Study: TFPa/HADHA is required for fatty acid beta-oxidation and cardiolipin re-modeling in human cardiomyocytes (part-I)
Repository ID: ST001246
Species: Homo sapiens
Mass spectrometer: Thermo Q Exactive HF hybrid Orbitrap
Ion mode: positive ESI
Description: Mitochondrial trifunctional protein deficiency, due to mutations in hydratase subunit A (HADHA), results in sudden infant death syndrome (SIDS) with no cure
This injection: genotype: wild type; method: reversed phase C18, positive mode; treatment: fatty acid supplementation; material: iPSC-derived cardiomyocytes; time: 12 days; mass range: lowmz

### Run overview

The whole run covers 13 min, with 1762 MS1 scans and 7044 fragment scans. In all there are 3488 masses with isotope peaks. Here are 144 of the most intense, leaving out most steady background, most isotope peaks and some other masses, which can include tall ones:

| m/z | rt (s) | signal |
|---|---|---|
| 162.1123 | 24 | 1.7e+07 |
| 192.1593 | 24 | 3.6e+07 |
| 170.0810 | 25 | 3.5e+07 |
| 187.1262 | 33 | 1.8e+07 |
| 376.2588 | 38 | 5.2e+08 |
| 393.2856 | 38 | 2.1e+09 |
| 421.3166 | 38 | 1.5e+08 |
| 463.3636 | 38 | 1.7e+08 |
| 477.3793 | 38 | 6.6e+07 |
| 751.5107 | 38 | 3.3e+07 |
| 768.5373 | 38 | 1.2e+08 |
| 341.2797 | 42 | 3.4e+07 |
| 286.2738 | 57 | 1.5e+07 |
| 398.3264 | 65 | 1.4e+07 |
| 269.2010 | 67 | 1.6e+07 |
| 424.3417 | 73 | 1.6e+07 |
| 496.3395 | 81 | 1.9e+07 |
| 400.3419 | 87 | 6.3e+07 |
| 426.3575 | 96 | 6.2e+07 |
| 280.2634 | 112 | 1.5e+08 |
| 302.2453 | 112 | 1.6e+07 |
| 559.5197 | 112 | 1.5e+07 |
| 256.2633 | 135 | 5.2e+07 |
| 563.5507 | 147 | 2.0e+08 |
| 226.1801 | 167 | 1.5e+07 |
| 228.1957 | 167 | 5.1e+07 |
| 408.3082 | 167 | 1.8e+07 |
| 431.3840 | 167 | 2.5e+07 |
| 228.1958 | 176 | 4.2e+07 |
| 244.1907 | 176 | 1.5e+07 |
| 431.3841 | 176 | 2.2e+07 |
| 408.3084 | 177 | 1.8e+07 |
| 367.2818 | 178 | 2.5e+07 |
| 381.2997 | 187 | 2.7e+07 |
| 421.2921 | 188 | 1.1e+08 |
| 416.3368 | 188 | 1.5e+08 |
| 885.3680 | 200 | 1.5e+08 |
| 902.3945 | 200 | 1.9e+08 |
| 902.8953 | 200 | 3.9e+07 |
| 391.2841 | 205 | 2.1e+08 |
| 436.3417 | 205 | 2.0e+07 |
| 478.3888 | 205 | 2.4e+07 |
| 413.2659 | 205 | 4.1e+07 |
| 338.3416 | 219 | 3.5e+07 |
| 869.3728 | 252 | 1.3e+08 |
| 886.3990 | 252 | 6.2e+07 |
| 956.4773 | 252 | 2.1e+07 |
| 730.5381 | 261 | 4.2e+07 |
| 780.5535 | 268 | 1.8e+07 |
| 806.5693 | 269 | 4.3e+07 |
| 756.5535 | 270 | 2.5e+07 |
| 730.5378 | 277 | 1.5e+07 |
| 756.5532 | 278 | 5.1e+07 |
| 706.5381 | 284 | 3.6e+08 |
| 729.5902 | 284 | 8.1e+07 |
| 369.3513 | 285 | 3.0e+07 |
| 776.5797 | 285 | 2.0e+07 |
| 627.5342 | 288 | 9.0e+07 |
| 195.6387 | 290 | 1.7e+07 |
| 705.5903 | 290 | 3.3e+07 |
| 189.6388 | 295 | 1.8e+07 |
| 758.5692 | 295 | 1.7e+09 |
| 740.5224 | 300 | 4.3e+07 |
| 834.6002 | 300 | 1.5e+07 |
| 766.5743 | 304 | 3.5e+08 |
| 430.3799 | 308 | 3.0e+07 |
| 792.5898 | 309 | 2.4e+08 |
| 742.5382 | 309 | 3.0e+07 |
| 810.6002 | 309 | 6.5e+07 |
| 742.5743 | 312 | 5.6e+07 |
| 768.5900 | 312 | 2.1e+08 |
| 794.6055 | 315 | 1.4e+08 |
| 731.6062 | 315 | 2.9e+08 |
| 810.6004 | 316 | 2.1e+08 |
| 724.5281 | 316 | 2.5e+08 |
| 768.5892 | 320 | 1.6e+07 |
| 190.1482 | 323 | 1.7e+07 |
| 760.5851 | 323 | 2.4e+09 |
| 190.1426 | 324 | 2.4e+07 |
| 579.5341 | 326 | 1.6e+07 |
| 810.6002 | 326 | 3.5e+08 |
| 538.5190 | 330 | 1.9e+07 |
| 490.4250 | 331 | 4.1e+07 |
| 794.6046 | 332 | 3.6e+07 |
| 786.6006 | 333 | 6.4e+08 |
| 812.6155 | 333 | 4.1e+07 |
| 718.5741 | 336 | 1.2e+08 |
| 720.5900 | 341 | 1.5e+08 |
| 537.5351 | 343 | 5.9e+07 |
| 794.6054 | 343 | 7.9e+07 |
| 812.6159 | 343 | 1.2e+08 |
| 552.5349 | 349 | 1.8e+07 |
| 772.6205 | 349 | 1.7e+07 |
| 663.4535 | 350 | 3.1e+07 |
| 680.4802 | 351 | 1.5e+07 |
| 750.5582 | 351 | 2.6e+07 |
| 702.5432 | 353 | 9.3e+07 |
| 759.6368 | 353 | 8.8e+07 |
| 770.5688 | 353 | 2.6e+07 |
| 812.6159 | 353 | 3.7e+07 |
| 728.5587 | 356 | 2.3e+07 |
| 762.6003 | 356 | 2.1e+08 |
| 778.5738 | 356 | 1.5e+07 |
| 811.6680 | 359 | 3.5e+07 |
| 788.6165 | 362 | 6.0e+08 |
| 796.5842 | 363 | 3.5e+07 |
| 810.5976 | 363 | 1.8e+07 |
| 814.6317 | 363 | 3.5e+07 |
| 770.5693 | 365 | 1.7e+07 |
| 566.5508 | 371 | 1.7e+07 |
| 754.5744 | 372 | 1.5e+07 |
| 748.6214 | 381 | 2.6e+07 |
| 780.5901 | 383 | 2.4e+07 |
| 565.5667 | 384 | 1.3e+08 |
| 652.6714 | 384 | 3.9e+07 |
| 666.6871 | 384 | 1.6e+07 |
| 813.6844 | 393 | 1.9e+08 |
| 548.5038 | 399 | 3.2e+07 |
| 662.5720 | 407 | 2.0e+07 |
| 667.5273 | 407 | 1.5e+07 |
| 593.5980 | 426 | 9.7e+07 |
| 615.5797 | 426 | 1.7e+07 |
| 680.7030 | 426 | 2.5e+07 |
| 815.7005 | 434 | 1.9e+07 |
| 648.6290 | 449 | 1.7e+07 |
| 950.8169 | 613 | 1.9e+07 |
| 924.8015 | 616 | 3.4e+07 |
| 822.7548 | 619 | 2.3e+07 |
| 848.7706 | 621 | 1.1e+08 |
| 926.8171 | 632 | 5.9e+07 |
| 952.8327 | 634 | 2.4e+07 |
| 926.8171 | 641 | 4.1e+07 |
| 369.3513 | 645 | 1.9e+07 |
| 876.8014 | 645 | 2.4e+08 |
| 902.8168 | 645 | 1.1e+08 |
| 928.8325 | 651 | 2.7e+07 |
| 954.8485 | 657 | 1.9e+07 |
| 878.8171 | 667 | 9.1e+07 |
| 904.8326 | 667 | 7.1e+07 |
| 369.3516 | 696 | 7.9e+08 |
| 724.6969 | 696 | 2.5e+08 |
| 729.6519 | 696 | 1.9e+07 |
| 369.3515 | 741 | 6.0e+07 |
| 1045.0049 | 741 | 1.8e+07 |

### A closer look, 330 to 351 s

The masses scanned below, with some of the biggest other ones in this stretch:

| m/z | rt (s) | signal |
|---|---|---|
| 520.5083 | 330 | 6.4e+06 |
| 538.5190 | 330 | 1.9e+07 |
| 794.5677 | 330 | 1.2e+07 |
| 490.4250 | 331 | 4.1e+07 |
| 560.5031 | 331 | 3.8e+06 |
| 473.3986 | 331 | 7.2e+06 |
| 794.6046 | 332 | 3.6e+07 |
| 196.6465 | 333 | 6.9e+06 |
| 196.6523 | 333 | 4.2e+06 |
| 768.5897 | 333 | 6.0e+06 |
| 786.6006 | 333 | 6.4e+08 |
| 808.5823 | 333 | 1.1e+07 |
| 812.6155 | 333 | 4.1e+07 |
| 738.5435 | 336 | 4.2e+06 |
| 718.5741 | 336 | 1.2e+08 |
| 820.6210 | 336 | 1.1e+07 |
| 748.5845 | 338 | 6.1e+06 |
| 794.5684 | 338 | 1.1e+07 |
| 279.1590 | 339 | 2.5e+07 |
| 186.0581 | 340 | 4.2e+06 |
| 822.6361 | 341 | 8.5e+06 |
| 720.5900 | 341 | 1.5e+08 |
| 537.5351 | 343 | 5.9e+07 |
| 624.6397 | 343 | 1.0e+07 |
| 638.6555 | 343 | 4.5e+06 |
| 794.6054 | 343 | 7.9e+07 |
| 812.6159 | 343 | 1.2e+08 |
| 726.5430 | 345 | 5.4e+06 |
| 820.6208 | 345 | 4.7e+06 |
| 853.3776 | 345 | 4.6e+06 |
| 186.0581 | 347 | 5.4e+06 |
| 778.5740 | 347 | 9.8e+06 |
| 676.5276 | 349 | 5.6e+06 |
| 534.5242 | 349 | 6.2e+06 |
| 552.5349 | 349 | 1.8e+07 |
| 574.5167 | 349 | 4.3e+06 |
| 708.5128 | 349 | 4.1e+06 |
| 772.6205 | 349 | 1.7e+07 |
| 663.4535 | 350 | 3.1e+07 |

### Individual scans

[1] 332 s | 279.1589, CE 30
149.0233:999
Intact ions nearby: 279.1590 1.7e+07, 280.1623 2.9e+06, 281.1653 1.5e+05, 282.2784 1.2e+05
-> Tentatively Dibutyl phthalate, CCCCOC(=O)c1ccccc1C(=O)OCCCC or a related isomer (C16H22O4, [M+H]+). Confidence 0.57. Likely class: Benzene and substituted derivatives.
Peak assignments:
- 149.0233 C8H5O3+ (C8H18O lost)
Candidates for C16H22O4 [M+H]+, with the chance of each:
- Dibutyl phthalate, CCCCOC(=O)c1ccccc1C(=O)OCCCC: 44%
- Diisobutyl phthalate, CC(C)COC(=O)c1ccccc1C(=O)OCC(C)C: 6%
- Octyl hydrogen phthalate, CCCCCCCCOC(=O)c1ccccc1C(=O)O: 5%
- other: 45%

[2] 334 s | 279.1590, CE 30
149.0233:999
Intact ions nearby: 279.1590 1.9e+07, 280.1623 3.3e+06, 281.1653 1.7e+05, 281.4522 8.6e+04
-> Tentatively Dibutyl phthalate, CCCCOC(=O)c1ccccc1C(=O)OCCCC or a related isomer (C16H22O4, [M+H]+). Confidence 0.62. Likely class: Benzene and substituted derivatives.
Peak assignments:
- 149.0233 C8H5O3+ (C8H18O lost)
Candidates for C16H22O4 [M+H]+, with the chance of each:
- Dibutyl phthalate, CCCCOC(=O)c1ccccc1C(=O)OCCCC: 44%
- Diisobutyl phthalate, CC(C)COC(=O)c1ccccc1C(=O)OCC(C)C: 7%
- Octyl hydrogen phthalate, CCCCCCCCOC(=O)c1ccccc1C(=O)O: 5%
- other: 44%

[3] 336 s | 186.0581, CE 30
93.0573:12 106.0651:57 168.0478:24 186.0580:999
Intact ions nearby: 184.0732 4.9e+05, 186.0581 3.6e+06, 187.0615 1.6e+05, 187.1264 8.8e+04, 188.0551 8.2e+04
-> Ion formula probably C8H12NO2S+. This spectrum alone may not be enough to confirm it. Confidence 0.73.
Peak assignments:
- 93.0573 C6H7N+•
- 106.0651 C7H8N+ (CH4O2S lost)
- 168.0478 C8H10NOS+ (H2O lost)
- 186.0580 precursor

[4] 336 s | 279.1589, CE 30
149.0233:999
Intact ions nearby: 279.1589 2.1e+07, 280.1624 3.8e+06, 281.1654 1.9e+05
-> Likely formula C16H22O4 ([M+H]+, ion C16H23O4+). Confidence 0.77. Likely class: Benzene and substituted derivatives.
Peak assignments:
- 149.0233 C8H5O3+ (C8H18O lost)
Candidates for C16H22O4 [M+H]+, with the chance of each:
- Dibutyl phthalate, CCCCOC(=O)c1ccccc1C(=O)OCCCC: 44%
- Diisobutyl phthalate, CC(C)COC(=O)c1ccccc1C(=O)OCC(C)C: 10%
- Octyl hydrogen phthalate, CCCCCCCCOC(=O)c1ccccc1C(=O)O: 7%
- other: 39%

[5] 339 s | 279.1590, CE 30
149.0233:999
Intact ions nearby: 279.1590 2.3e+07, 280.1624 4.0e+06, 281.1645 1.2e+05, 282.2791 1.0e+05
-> Tentatively Dibutyl phthalate, CCCCOC(=O)c1ccccc1C(=O)OCCCC or a related isomer (C16H22O4, [M+H]+). Confidence 0.62. Likely class: Benzene and substituted derivatives.
Peak assignments:
- 149.0233 C8H5O3+ (C8H18O lost)
Candidates for C16H22O4 [M+H]+, with the chance of each:
- Dibutyl phthalate, CCCCOC(=O)c1ccccc1C(=O)OCCCC: 44%
- Diisobutyl phthalate, CC(C)COC(=O)c1ccccc1C(=O)OCC(C)C: 6%
- Octyl hydrogen phthalate, CCCCCCCCOC(=O)c1ccccc1C(=O)O: 5%
- other: 45%

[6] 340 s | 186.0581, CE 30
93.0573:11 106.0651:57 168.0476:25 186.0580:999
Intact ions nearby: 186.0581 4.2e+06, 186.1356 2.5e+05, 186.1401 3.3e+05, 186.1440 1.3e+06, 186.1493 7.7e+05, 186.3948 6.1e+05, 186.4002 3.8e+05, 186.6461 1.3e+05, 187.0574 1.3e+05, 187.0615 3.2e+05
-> Ion formula probably C8H12NO2S+. This spectrum alone may not be enough to confirm it. Confidence 0.82.
Peak assignments:
- 93.0573 C6H7N+•
- 106.0651 C7H8N+ (CH4O2S lost)
- 168.0476 C8H10NOS+ (H2O lost)
- 186.0580 precursor

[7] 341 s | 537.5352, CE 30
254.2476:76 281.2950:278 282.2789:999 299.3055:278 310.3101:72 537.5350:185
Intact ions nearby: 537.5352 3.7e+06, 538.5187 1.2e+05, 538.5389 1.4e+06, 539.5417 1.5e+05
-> Tentatively N-[2-(hexadecanoylamino)ethyl]hexadecanamide, CCCCCCCCCCCCCCCC(=O)NCCNC(=O)CCCCCCCCCCCCCCC or a related isomer (C34H68N2O2, [M+H]+). Confidence 0.57. Likely class: Fatty Acyls.
Peak assignments:
- 254.2476 C16H32NO+
- 281.2950 C18H37N2+
- 282.2789 C18H36NO+
- 299.3055 C18H39N2O+
- 310.3101 C20H40NO+
- 537.5350 precursor

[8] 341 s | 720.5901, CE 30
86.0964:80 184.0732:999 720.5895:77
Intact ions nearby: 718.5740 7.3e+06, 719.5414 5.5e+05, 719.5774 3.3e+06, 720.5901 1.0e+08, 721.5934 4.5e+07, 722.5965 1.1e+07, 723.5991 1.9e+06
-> Likely the lipid PC O-32:0 (C40H82NO7P, [M+H]+). Confidence 0.86.
Peak assignments:
- 86.0964 C5H12N+
- 184.0732 C5H15NO4P+
- 720.5895 precursor

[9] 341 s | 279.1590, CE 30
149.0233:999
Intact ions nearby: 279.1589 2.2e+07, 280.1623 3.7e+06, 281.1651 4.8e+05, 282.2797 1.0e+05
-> Tentatively Dibutyl phthalate, CCCCOC(=O)c1ccccc1C(=O)OCCCC or a related isomer (C16H22O4, [M+H]+). Confidence 0.57. Likely class: Benzene and substituted derivatives.
Peak assignments:
- 149.0233 C8H5O3+ (C8H18O lost)
Candidates for C16H22O4 [M+H]+, with the chance of each:
- Dibutyl phthalate, CCCCOC(=O)c1ccccc1C(=O)OCCCC: 44%
- Diisobutyl phthalate, CC(C)COC(=O)c1ccccc1C(=O)OCC(C)C: 6%
- Octyl hydrogen phthalate, CCCCCCCCOC(=O)c1ccccc1C(=O)O: 5%
- other: 45%

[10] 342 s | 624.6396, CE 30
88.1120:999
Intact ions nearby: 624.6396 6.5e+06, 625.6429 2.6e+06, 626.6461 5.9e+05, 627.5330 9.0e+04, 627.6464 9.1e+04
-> Small ions: 88.1120 C5H14N+. Tentative formulas, best first: C39H82N3O2+ 0.40. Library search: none.

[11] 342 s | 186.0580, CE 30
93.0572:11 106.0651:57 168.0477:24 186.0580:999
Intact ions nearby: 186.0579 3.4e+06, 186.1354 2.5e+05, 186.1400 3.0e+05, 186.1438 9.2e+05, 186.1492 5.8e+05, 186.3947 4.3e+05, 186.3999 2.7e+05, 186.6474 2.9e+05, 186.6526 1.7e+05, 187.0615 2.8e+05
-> Ion formula probably C8H12NO2S+. This spectrum alone may not be enough to confirm it. Confidence 0.80.
Peak assignments:
- 93.0572 C6H7N+•
- 106.0651 C7H8N+ (CH4O2S lost)
- 168.0477 C8H10NOS+ (H2O lost)
- 186.0580 precursor

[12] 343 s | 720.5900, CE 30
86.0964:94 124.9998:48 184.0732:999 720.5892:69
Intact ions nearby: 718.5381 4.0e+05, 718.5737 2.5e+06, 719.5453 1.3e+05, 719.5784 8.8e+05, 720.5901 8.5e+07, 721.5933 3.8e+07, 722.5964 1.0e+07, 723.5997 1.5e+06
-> Likely the lipid PC O-32:0 (C40H82NO7P, [M+H]+). Confidence 0.86.
Peak assignments:
- 86.0964 C5H12N+
- 124.9998 C2H6O4P+
- 184.0732 C5H15NO4P+
- 720.5892 precursor

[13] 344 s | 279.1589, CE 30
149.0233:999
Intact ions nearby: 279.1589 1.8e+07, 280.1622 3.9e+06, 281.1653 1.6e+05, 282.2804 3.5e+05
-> Likely formula C16H22O4 ([M+H]+, ion C16H23O4+). Confidence 0.77. Likely class: Benzene and substituted derivatives.
Peak assignments:
- 149.0233 C8H5O3+ (C8H18O lost)
Candidates for C16H22O4 [M+H]+, with the chance of each:
- Dibutyl phthalate, CCCCOC(=O)c1ccccc1C(=O)OCCCC: 44%
- Diisobutyl phthalate, CC(C)COC(=O)c1ccccc1C(=O)OCC(C)C: 10%
- Octyl hydrogen phthalate, CCCCCCCCOC(=O)c1ccccc1C(=O)O: 7%
- other: 39%

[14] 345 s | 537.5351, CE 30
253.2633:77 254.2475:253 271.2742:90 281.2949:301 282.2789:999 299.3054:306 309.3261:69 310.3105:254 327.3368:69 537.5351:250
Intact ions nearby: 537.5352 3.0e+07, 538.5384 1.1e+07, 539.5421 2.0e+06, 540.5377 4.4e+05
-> Tentatively N-[2-(hexadecanoylamino)ethyl]hexadecanamide, CCCCCCCCCCCCCCCC(=O)NCCNC(=O)CCCCCCCCCCCCCCC or a related isomer (C34H68N2O2, [M+H]+). Confidence 0.57. Likely class: Fatty Acyls.
Peak assignments:
- 253.2633 C16H33N2+
- 254.2475 C16H32NO+
- 271.2742 C16H35N2O+
- 281.2949 C18H37N2+
- 282.2789 C18H36NO+
- 299.3054 C18H39N2O+
- 309.3261 C20H41N2+
- 310.3105 C20H40NO+
- 327.3368 C20H43N2O+
- 537.5351 precursor

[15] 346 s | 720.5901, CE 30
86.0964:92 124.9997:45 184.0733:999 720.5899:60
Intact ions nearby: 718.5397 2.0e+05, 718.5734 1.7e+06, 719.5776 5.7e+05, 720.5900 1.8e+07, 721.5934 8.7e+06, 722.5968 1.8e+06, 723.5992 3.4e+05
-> Likely the lipid PC O-32:0 (C40H82NO7P, [M+H]+). Confidence 0.86.
Peak assignments:
- 86.0964 C5H12N+
- 124.9997 C2H6O4P+
- 184.0733 C5H15NO4P+
- 720.5899 precursor

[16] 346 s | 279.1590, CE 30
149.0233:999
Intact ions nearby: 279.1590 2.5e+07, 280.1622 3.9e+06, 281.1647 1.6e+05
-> Tentatively Dibutyl phthalate, CCCCOC(=O)c1ccccc1C(=O)OCCCC or a related isomer (C16H22O4, [M+H]+). Confidence 0.58. Likely class: Benzene and substituted derivatives.
Peak assignments:
- 149.0233 C8H5O3+ (C8H18O lost)
Candidates for C16H22O4 [M+H]+, with the chance of each:
- Dibutyl phthalate, CCCCOC(=O)c1ccccc1C(=O)OCCCC: 44%
- Diisobutyl phthalate, CC(C)COC(=O)c1ccccc1C(=O)OCC(C)C: 6%
- Octyl hydrogen phthalate, CCCCCCCCOC(=O)c1ccccc1C(=O)O: 5%
- other: 45%

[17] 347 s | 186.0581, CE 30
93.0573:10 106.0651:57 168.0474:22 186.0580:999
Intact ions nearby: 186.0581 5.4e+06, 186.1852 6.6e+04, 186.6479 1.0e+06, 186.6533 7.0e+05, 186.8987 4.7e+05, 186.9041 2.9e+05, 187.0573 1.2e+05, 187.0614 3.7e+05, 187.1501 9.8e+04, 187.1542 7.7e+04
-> Ion formula probably C8H12NO2S+. This spectrum alone may not be enough to confirm it. Confidence 0.79.
Peak assignments:
- 93.0573 C6H7N+•
- 106.0651 C7H8N+ (CH4O2S lost)
- 168.0474 C8H10NOS+ (H2O lost)
- 186.0580 precursor

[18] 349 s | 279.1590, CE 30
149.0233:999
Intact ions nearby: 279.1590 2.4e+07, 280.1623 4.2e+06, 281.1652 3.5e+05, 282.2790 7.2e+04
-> Tentatively Dibutyl phthalate, CCCCOC(=O)c1ccccc1C(=O)OCCCC or a related isomer (C16H22O4, [M+H]+). Confidence 0.62. Likely class: Benzene and substituted derivatives.
Peak assignments:
- 149.0233 C8H5O3+ (C8H18O lost)
Candidates for C16H22O4 [M+H]+, with the chance of each:
- Dibutyl phthalate, CCCCOC(=O)c1ccccc1C(=O)OCCCC: 44%
- Diisobutyl phthalate, CC(C)COC(=O)c1ccccc1C(=O)OCC(C)C: 6%
- Octyl hydrogen phthalate, CCCCCCCCOC(=O)c1ccccc1C(=O)O: 5%
- other: 45%

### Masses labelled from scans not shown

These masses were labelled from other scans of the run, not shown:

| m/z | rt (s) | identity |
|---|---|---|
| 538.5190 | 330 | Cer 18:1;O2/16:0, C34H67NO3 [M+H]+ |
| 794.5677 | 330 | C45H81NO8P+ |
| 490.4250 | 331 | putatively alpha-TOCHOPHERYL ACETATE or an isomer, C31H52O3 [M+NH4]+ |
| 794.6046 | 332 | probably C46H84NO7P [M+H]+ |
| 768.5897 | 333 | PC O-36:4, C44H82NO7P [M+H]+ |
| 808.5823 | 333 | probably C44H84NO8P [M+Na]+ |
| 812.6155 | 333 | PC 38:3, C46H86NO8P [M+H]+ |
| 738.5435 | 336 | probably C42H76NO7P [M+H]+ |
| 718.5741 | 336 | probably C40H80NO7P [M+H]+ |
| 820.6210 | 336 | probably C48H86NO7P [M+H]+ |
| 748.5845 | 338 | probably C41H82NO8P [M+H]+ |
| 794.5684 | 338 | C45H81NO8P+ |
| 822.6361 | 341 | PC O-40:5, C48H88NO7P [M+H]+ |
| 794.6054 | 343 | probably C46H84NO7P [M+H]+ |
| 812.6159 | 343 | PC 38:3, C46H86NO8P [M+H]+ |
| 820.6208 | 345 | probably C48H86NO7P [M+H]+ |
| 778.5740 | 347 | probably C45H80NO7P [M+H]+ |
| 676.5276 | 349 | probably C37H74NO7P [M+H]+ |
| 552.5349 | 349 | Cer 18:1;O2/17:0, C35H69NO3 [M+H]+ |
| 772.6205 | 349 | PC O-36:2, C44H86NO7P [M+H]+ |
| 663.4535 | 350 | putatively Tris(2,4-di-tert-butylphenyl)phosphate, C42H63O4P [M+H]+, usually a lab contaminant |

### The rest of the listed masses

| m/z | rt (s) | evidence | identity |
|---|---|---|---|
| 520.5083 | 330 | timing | probably [M+H-H2O]+ of the molecule that gives 538.5190 (Cer 18:1;O2/16:0) |
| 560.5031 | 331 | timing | probably [M+Na]+ of the molecule that gives 538.5190 (Cer 18:1;O2/16:0) |
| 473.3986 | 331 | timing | probably [M+H]+ of the molecule that gives 490.4250 (putatively alpha-TOCHOPHERYL ACETATE or an isomer) |
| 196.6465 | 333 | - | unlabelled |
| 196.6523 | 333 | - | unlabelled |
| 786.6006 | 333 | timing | probably [M+H]+ of the molecule that gives 808.5823 (C44H84NO8P) |
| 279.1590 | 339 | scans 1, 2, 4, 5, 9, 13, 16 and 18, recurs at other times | tentatively Dibutyl phthalate or an isomer, C16H22O4 [M+H]+, usually a lab contaminant (perhaps background, or a peak's tail) |
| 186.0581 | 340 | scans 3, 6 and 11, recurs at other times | tentatively C8H12NO2S+ (perhaps background, or a peak's tail) |
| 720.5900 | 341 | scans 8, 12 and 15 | likely PC O-32:0, C40H82NO7P [M+H]+ |
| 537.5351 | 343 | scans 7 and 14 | tentatively N-[2-(hexadecanoylamino)ethyl]hexadecanamide or an isomer, C34H68N2O2 [M+H]+, usually a lab contaminant |
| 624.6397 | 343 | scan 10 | unlabelled |
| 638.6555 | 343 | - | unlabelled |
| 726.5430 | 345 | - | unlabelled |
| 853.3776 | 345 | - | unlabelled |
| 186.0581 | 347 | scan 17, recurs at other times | tentatively C8H12NO2S+ (perhaps background, or a peak's tail) |
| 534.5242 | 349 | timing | probably [M+H-H2O]+ of the molecule that gives 552.5349 (Cer 18:1;O2/17:0) |
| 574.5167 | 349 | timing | probably [M+Na]+ of the molecule that gives 552.5349 (Cer 18:1;O2/17:0) |
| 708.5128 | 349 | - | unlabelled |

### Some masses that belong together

- At 330 s, 3 masses probably come from one molecule, Cer 18:1;O2/16:0 (C34H67NO3): 538.5190 [M+H]+, 560.5031 [M+Na]+ and 520.5083 [M+H-H2O]+.
- At 331 s, 2 masses probably come from one molecule, putatively alpha-TOCHOPHERYL ACETATE or an isomer (C31H52O3): 490.4250 [M+NH4]+ and 473.3986 [M+H]+.
- At 333 s, 2 masses probably come from one molecule, C44H84NO8P: 808.5823 [M+Na]+ and 786.6006 [M+H]+.
- At 349 s, 3 masses probably come from one molecule, Cer 18:1;O2/17:0 (C35H69NO3): 552.5349 [M+H]+, 574.5167 [M+Na]+ and 534.5242 [M+H-H2O]+.